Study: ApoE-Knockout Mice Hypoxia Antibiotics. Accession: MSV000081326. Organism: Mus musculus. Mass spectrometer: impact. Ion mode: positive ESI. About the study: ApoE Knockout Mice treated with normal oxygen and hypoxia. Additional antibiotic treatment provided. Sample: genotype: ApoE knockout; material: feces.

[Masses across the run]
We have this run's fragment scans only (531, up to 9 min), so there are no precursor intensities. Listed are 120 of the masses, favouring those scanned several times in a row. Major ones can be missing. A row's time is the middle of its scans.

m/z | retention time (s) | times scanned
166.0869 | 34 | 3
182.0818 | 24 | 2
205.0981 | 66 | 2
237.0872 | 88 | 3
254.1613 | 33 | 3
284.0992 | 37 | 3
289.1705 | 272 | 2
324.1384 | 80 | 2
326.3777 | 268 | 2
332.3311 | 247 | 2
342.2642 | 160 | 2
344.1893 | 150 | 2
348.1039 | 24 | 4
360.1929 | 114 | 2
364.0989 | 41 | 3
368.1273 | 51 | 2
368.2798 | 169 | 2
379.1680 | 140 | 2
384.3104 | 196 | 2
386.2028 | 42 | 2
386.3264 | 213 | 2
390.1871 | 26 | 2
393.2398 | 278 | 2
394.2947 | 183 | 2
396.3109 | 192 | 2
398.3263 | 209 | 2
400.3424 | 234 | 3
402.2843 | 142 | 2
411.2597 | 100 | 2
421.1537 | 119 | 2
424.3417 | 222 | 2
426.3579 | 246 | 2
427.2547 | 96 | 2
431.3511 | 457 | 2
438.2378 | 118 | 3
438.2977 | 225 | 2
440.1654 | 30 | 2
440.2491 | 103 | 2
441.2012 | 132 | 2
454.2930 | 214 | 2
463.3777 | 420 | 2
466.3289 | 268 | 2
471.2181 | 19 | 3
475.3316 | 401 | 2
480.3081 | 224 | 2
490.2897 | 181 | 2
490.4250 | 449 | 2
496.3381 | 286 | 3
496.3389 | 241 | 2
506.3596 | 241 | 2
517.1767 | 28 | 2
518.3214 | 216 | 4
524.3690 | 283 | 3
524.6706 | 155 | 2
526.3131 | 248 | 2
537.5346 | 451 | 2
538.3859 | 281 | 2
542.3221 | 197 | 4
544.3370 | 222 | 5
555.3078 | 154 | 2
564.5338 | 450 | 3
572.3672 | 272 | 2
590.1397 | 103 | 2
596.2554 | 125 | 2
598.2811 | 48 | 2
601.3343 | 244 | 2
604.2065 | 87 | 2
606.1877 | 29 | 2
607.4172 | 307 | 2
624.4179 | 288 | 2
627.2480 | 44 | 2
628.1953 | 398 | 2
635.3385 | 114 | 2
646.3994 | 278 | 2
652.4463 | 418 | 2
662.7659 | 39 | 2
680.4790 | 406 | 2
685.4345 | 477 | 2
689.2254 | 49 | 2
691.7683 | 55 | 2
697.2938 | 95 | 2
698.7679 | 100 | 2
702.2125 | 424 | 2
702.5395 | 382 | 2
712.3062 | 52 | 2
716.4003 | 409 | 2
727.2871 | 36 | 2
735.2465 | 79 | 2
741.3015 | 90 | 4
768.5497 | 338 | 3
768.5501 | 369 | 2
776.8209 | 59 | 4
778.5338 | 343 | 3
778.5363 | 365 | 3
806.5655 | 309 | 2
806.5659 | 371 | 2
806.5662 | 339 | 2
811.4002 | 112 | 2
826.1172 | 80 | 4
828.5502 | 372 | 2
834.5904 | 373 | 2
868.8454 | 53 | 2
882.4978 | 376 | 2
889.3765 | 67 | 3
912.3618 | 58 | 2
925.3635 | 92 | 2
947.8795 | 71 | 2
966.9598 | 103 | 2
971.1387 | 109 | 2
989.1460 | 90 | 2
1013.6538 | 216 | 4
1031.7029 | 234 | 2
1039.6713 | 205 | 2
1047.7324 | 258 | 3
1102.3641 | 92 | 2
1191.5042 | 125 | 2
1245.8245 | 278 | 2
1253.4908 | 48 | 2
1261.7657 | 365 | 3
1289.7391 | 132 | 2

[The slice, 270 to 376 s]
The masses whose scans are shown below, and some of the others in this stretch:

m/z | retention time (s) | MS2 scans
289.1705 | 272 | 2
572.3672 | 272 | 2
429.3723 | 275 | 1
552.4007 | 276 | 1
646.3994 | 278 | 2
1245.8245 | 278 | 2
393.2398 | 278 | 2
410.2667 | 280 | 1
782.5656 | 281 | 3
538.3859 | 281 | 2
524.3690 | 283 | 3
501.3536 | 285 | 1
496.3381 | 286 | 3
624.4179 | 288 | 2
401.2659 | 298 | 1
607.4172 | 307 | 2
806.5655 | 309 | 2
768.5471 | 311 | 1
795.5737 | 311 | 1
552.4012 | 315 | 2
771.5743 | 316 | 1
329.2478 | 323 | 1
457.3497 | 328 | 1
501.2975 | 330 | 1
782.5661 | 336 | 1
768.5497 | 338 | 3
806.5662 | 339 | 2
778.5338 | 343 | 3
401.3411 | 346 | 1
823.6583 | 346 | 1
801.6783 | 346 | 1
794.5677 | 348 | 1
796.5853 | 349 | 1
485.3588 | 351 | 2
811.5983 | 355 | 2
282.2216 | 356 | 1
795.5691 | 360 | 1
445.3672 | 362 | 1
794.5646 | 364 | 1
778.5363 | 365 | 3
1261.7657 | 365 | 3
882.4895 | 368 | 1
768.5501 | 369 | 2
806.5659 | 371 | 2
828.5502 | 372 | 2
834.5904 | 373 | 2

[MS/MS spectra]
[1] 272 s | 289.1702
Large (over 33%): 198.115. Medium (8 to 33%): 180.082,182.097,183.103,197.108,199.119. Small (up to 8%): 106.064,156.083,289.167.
Tentatively DTPD, Cc1ccccc1Nc1ccc(Nc2ccccc2C)cc1 (C20H20N2, [M+H]+). Confidence 0.68. Likely class: Benzene and substituted derivatives.
Annotated peaks:
- 289.167 precursor
- 197.108 C13H13N2+ (loss of C7H8)
- 182.097 C13H12N+ (loss of C7H9N)
- 180.082 C13H10N+ (loss of C7H11N)
- 106.064 C7H8N+ (loss of C13H13N)
Structure candidates for C20H20N2 [M+H]+, most likely first:
- DTPD, Cc1ccccc1Nc1ccc(Nc2ccccc2C)cc1 68%
- 1-N,4-N-bis(4-methylphenyl)benzene-1,4-diamine, Cc1ccc(Nc2ccc(Nc3ccc(C)cc3)cc2)cc1 8%
- 1-N,4-N-bis(3-methylphenyl)benzene-1,4-diamine, Cc1cccc(Nc2ccc(Nc3cccc(C)c3)cc2)c1 3%
- none of these 21%

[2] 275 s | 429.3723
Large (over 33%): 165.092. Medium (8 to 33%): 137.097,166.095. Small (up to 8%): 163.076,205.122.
C29H49O2+; most likely C29H48O2 as [M+H]+. No structure assigned. Confidence 0.85. Likely class: Prenol lipids.
Annotated peaks:
- 205.122 C13H17O2+
- 165.092 C10H13O2+
- 137.097 C9H13O+
Structure candidates for C29H48O2 [M+H]+, most likely first:
- Cc1c(C)c2c(c(C)c1O)CCC(C)(C=CCC(C)CCCC(C)CCCC(C)C)O2 19%
- Cc1c(C)c2c(c(C)c1O)CCC(C)(CCCC(C)CCCC(C)CCC1CC1C)O2 5%
- C=C(C)C(CCC(C)CCCC(C)C)CCC1(C)CCc2c(C)c(O)c(C)c(C)c2O1 4%
- CCCCCCCCCCCCCC=CCC1(C)CCc2c(C)c(O)c(C)c(C)c2O1 3%
- none of these 69%

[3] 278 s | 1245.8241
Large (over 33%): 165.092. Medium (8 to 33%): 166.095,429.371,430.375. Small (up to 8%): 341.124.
Ion formula probably C70H117O18+. Confidence 0.77. Likely class: Prenol lipids.
Annotated peaks:
- 429.371 C29H49O2+
- 341.124 C16H21O8+
- 165.092 C10H13O2+

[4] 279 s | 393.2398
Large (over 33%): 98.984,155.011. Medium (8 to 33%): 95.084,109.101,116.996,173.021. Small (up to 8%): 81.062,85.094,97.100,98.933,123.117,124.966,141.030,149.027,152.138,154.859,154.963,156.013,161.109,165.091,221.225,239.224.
Composition C19H38O6P+; not identified further. Confidence 0.93.
Annotated peaks:
- 221.225 C16H29+ (loss of C3H9O6P)
- 173.021 C3H10O6P+
- 165.091 C10H13O2+
- 155.011 C3H8O5P+
- 141.030 C3H10O4P+
- 123.117 C9H15+
- 109.101 C8H13+
- 98.984 H4O4P+
- 97.100 C7H13+
- 95.084 C7H11+

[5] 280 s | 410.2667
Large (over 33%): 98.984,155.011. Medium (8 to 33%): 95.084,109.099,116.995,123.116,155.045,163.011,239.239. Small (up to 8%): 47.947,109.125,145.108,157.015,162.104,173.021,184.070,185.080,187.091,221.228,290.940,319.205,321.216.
Likely CPA(16:0/0:0), CCCCCCCCCCCCCCCC(=O)OCC1COP(=O)(O)O1 or a close isomer (C19H37O6P, [M+NH4]+). Confidence 0.70.
Annotated peaks:
- 321.216 C16H34O4P+ (loss of C3H7NO2)
- 239.239 C16H31O+ (loss of C3H10NO5P)
- 221.228 C16H29+
- 173.021 C3H10O6P+
- 155.045 C4H12O4P+
- 123.116 C9H15+
- 98.984 H4O4P+
- 95.084 C7H11+

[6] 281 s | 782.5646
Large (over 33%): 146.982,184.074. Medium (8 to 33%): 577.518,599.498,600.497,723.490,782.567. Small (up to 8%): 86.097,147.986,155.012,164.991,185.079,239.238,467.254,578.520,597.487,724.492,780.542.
Ion formula probably C42H82NNaO8P+. Confidence 0.64.
Annotated peaks:
- 782.567 precursor
- 724.492 C38H72NNaO8P+ (loss of C4H10)
- 723.490 C39H73NaO8P+ (loss of C3H9N)
- 600.497 C36H67NNaO4+ (loss of C6H15O4P)
- 164.991 C2H7NaO5P+
- 146.982 C2H5NaO4P+
- 86.097 C5H12N+

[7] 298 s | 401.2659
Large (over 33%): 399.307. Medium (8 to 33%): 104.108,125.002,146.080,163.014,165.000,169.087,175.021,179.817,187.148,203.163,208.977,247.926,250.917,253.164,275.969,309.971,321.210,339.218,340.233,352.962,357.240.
Composition C23H38NaO4+; not identified further. This ion alone may not settle the call. Some main peaks are unassigned, so the spectrum may be mixed.

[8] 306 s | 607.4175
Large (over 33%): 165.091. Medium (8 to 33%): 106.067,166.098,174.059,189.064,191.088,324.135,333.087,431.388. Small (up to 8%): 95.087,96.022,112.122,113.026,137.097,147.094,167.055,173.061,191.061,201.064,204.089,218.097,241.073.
Composition C35H59O8+; not identified further. This scan alone may not settle the call. Confidence 0.95.
Annotated peaks:
- 431.388 C29H51O2+ (loss of C6H8O6)
- 167.055 C5H11O6+
- 165.091 C10H13O2+
- 137.097 C9H13O+

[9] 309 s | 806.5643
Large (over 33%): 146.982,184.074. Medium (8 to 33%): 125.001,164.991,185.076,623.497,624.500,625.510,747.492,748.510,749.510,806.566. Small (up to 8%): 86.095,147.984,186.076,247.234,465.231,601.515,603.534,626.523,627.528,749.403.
Tentatively the lipid PC 38:6 (C46H80NO8P, [M+H]+). Confidence 0.58.
Annotated peaks:
- 806.566 precursor
- 749.510 C43H74O8P+ (loss of C3H7N)
- 747.492 C43H72O8P+ (loss of C3H9N)
- 626.523 C37H73NO4P+ (loss of C9H8O4)
- 603.534 C39H71O4+
- 125.001 C2H6O4P+

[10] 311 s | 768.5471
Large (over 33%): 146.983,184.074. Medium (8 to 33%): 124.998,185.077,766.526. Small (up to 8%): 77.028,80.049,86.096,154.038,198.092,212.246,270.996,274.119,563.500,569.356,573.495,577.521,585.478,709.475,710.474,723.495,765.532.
Ion formula probably C43H79NO8P+. Confidence 0.61. Likely class: Glycerophospholipids.
Annotated peaks:
- 723.495 C41H72O8P+ (loss of C2H7N)
- 710.474 C39H69NO8P+ (loss of C4H10)
- 709.475 C40H70O8P+ (loss of C3H9N)
- 577.521 C37H69O4+ (loss of C6H10NO4P)
- 569.356 C31H54O7P+ (loss of C12H25NO)
- 563.500 C36H67O4+
- 274.119 C12H21NO4P+
- 198.092 C13H12NO+
- 184.074 C5H15NO4P+
- 146.983 C4H4O4P+
- 124.998 C2H6O4P+
- 86.096 C5H12N+
- 80.049 C5H6N+

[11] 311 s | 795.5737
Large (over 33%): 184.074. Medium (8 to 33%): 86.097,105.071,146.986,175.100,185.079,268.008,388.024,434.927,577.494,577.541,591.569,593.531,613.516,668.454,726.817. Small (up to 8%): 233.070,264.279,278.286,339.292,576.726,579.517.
Ion formula probably C45H81NO8P+.

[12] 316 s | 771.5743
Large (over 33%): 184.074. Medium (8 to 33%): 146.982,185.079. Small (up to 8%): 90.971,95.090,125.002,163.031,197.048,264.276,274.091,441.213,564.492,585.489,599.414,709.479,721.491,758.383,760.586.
Ion formula probably C43H81NO8P+.

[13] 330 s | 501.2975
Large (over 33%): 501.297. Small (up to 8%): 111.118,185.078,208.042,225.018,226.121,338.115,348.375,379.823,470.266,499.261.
Ion formula probably C24H47NaO7P+. This ion alone may not settle the call.

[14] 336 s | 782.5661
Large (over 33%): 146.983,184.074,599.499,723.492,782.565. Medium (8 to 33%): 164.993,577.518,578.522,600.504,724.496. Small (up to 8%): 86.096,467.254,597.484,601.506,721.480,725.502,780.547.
Probably PC 34:1, C42H82NO8P, as [M+Na]+. Confidence 0.86.
Annotated peaks:
- 782.565 precursor
- 723.492 C39H73NaO8P+ (loss of C3H9N)
- 467.254 C23H41NaO6P+
- 146.983 C2H5NaO4P+

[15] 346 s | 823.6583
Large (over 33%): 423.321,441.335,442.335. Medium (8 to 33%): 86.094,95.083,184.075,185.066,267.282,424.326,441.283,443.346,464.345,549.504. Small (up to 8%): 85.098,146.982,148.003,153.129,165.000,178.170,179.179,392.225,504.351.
Ion formula probably C54H88NaO4+. Confidence 0.84.
Annotated peaks:
- 443.346 C27H48NaO3+
- 423.321 C27H44NaO2+
- 179.179 C13H23+

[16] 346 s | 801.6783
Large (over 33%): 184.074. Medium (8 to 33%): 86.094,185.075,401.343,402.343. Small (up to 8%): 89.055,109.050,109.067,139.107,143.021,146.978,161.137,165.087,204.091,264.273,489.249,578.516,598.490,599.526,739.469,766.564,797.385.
Tentatively the lipid SM 41:1;O2 (C46H93N2O6P, [M+H]+). Confidence 0.59.
Annotated peaks:
- 401.343 C27H45O2+
- 184.074 C5H15NO4P+

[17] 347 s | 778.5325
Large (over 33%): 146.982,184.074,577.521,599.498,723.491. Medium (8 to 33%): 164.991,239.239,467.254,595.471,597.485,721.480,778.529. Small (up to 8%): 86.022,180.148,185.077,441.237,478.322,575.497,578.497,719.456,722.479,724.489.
Ion formula probably C42H78NNaO8P+. Confidence 0.59. Likely class: Glycerophospholipids.
Annotated peaks:
- 778.529 precursor
- 722.479 C38H70NNaO8P+ (loss of C4H8)
- 721.480 C39H71NaO8P+ (loss of C3H7N)
- 719.456 C39H69NaO8P+ (loss of C3H9N)
- 577.521 C37H69O4+
- 164.991 C2H7NaO5P+
- 146.982 C2H5NaO4P+

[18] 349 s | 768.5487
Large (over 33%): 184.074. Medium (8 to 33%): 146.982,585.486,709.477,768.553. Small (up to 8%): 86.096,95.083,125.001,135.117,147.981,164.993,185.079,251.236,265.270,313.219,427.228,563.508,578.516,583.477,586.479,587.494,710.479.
Ion formula probably C43H79NO8P+. Confidence 0.52.
Annotated peaks:
- 768.553 precursor
- 709.477 C40H70O8P+ (loss of C3H9N)
- 585.486 C38H65O4+ (loss of C5H14NO4P)
- 583.477 C38H63O4+
- 578.516 C36H68NO4+ (loss of C7H11O4P)
- 427.228 C22H36O6P+
- 251.236 C17H31O+
- 135.117 C10H15+
- 125.001 C2H6O4P+
- 86.096 C5H12N+

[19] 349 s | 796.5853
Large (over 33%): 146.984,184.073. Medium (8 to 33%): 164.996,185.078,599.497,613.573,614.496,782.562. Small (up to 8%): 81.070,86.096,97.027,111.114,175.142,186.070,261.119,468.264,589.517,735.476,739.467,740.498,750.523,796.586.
Ion formula probably C45H83NO8P+.
Annotated peaks:
- 796.586 precursor
- 782.562 C44H81NO8P+ (loss of CH2)
- 589.517 C38H69O4+
- 184.073 C5H15NO4P+
- 164.996 C4H6O5P+
- 146.984 C4H4O4P+
- 97.027 C5H5O2+
- 86.096 C5H12N+
- 81.070 C6H9+

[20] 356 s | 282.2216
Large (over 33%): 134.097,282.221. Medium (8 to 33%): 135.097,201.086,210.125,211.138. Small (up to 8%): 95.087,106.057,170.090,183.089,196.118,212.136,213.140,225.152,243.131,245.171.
C20H28N+; most likely C20H27N as [M+H]+. No structure assigned. Confidence 0.92. Likely class: Benzene and substituted derivatives. This scan alone may not settle the call.
Annotated peaks:
- 282.221 precursor
- 134.097 C9H12N+ (loss of C11H16)
Structure candidates for C20H27N [M+H]+, most likely first:
- N-phenyl-4-(2,4,4-trimethylpentan-2-yl)aniline, CC(C)(C)CC(C)(C)c1ccc(Nc2ccccc2)cc1 29%
- DBDPA, CC(C)(C)c1ccc(Nc2ccc(C(C)(C)C)cc2)cc1 3%
- none of these 68%

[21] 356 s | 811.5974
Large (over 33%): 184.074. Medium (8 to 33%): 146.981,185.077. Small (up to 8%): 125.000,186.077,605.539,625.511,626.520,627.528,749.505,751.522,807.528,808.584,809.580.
Tentatively the lipid PC 38:4 (C46H84NO8P, [M+H]+). What was isolated is the M+1 isotope of that ion. Confidence 0.61.

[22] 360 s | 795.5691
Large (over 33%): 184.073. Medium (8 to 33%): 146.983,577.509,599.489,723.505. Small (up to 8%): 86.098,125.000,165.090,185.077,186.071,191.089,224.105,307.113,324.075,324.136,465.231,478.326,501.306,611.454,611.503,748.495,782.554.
Ion formula probably C44H80N2O8P+. This scan alone may not settle the call. Confidence 0.82.
Annotated peaks:
- 723.505 C40H72N2O7P+ (loss of C4H8O)
- 501.306 C25H46N2O6P+
- 478.326 C24H49NO6P+
- 224.105 C8H19NO4P+
- 184.073 C5H15NO4P+
- 165.090 C10H13O2+
- 146.983 C4H4O4P+
- 125.000 C2H6O4P+

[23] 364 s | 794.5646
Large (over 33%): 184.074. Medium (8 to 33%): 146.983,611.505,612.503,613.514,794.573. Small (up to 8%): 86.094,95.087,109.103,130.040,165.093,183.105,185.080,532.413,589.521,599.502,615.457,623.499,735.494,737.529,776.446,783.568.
C45H81NO8P+; most likely C45H80NO8P as [M+H]+. No structure assigned. Confidence 0.86. Likely class: Glycerophospholipids.
Annotated peaks:
- 794.573 precursor
- 735.494 C42H72O8P+ (loss of C3H9N)
- 599.502 C39H67O4+ (loss of C6H14NO4P)
- 589.521 C38H69O4+
- 532.413 C29H59NO5P+
- 146.983 C4H4O4P+

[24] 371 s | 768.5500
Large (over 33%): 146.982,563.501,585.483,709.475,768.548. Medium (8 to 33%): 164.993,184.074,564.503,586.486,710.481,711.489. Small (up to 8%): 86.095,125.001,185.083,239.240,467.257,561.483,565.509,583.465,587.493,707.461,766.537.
C41H80NNaO8P+; most likely C41H80NO8P as [M+Na]+. No structure assigned. Confidence 0.70. Likely class: Glycerophospholipids.
Annotated peaks:
- 768.548 precursor
- 711.489 C38H73NaO8P+ (loss of C3H7N)
- 709.475 C38H71NaO8P+ (loss of C3H9N)
- 146.982 C2H5NaO4P+
- 86.095 C5H12N+

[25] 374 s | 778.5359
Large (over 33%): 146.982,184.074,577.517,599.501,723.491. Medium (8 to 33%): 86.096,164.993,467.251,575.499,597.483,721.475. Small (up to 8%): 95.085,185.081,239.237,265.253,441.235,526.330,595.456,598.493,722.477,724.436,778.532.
Ion formula probably C42H78NNaO8P+. Confidence 0.59. Likely class: Glycerophospholipids.
Annotated peaks:
- 778.532 precursor
- 721.475 C39H71NaO8P+ (loss of C3H7N)
- 441.235 C21H39NaO6P+
- 265.253 C18H33O+
- 239.237 C16H31O+
- 185.081 C9H13O4+
- 146.982 C2H5NaO4P+
- 95.085 C7H11+
- 86.096 C5H12N+

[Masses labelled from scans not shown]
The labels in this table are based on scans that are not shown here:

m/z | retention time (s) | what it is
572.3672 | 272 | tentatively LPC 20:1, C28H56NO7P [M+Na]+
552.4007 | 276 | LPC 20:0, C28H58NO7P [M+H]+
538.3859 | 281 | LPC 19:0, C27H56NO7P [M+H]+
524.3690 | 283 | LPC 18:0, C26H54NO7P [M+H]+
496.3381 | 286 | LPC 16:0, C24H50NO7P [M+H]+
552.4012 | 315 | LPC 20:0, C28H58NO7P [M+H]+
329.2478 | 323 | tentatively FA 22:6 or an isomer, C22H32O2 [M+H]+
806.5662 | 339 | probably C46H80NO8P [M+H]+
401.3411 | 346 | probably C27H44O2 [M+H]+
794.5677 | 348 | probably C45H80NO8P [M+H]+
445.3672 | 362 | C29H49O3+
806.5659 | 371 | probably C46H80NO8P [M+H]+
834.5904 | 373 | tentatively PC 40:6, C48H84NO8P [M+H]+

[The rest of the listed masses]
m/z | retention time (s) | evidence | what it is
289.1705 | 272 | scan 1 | tentatively DTPD, C20H20N2 [M+H]+, usually a lab contaminant
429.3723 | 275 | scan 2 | probably C29H48O2 [M+H]+
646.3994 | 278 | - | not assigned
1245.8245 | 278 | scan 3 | tentatively C70H117O18+
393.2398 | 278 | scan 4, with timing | probably [M+H]+ of the molecule that gives 410.2667 (likely CPA(16:0/0:0) or an isomer)
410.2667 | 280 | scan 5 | likely CPA(16:0/0:0) or an isomer, C19H37O6P [M+NH4]+
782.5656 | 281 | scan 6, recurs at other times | tentatively C42H82NNaO8P+ (perhaps background, or a peak's tail)
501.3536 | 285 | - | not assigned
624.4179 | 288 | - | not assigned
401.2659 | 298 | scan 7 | probably C23H38NaO4+ (the spectrum may be mixed)
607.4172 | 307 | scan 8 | probably C35H59O8+
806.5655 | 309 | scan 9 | tentatively PC 38:6, C46H80NO8P [M+H]+
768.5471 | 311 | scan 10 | tentatively C43H79NO8P+
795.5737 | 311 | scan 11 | perhaps an isotope peak of C45H81NO8P+
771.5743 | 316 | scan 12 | perhaps an isotope peak of C43H81NO8P+
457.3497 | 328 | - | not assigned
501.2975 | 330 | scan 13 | tentatively C24H47NaO7P+
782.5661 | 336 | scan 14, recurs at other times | likely PC 34:1, C42H82NO8P [M+Na]+ (perhaps background, or a peak's tail)
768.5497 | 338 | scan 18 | tentatively C43H79NO8P+
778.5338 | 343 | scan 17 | tentatively C42H78NNaO8P+
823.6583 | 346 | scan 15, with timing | tentatively C54H88NaO4+, though it may just be [M+Na]+ of the molecule that gives 801.6783 (tentatively SM 41:1;O2)
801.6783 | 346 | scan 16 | tentatively SM 41:1;O2, C46H93N2O6P [M+H]+
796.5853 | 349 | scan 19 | tentatively C45H83NO8P+
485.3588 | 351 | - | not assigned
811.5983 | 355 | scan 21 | perhaps an isotope peak of C46H85NO8P+
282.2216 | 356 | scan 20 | probably C20H27N [M+H]+
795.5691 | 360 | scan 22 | tentatively C44H80N2O8P+
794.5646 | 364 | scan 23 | probably C45H80NO8P [M+H]+
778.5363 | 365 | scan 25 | tentatively C42H78NNaO8P+
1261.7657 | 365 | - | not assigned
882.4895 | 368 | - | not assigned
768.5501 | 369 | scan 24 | probably C41H80NO8P [M+Na]+
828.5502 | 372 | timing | probably [M+Na]+ of the molecule that gives 806.5659 (C46H80NO8P)

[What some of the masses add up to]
- At 280 s, 2 masses probably come from one molecule, likely CPA(16:0/0:0) or an isomer (C19H37O6P): 410.2667 [M+NH4]+ and 393.2398 [M+H]+.
- At 371 s, 2 masses probably come from one molecule, C46H80NO8P: 806.5659 [M+H]+ and 828.5502 [M+Na]+.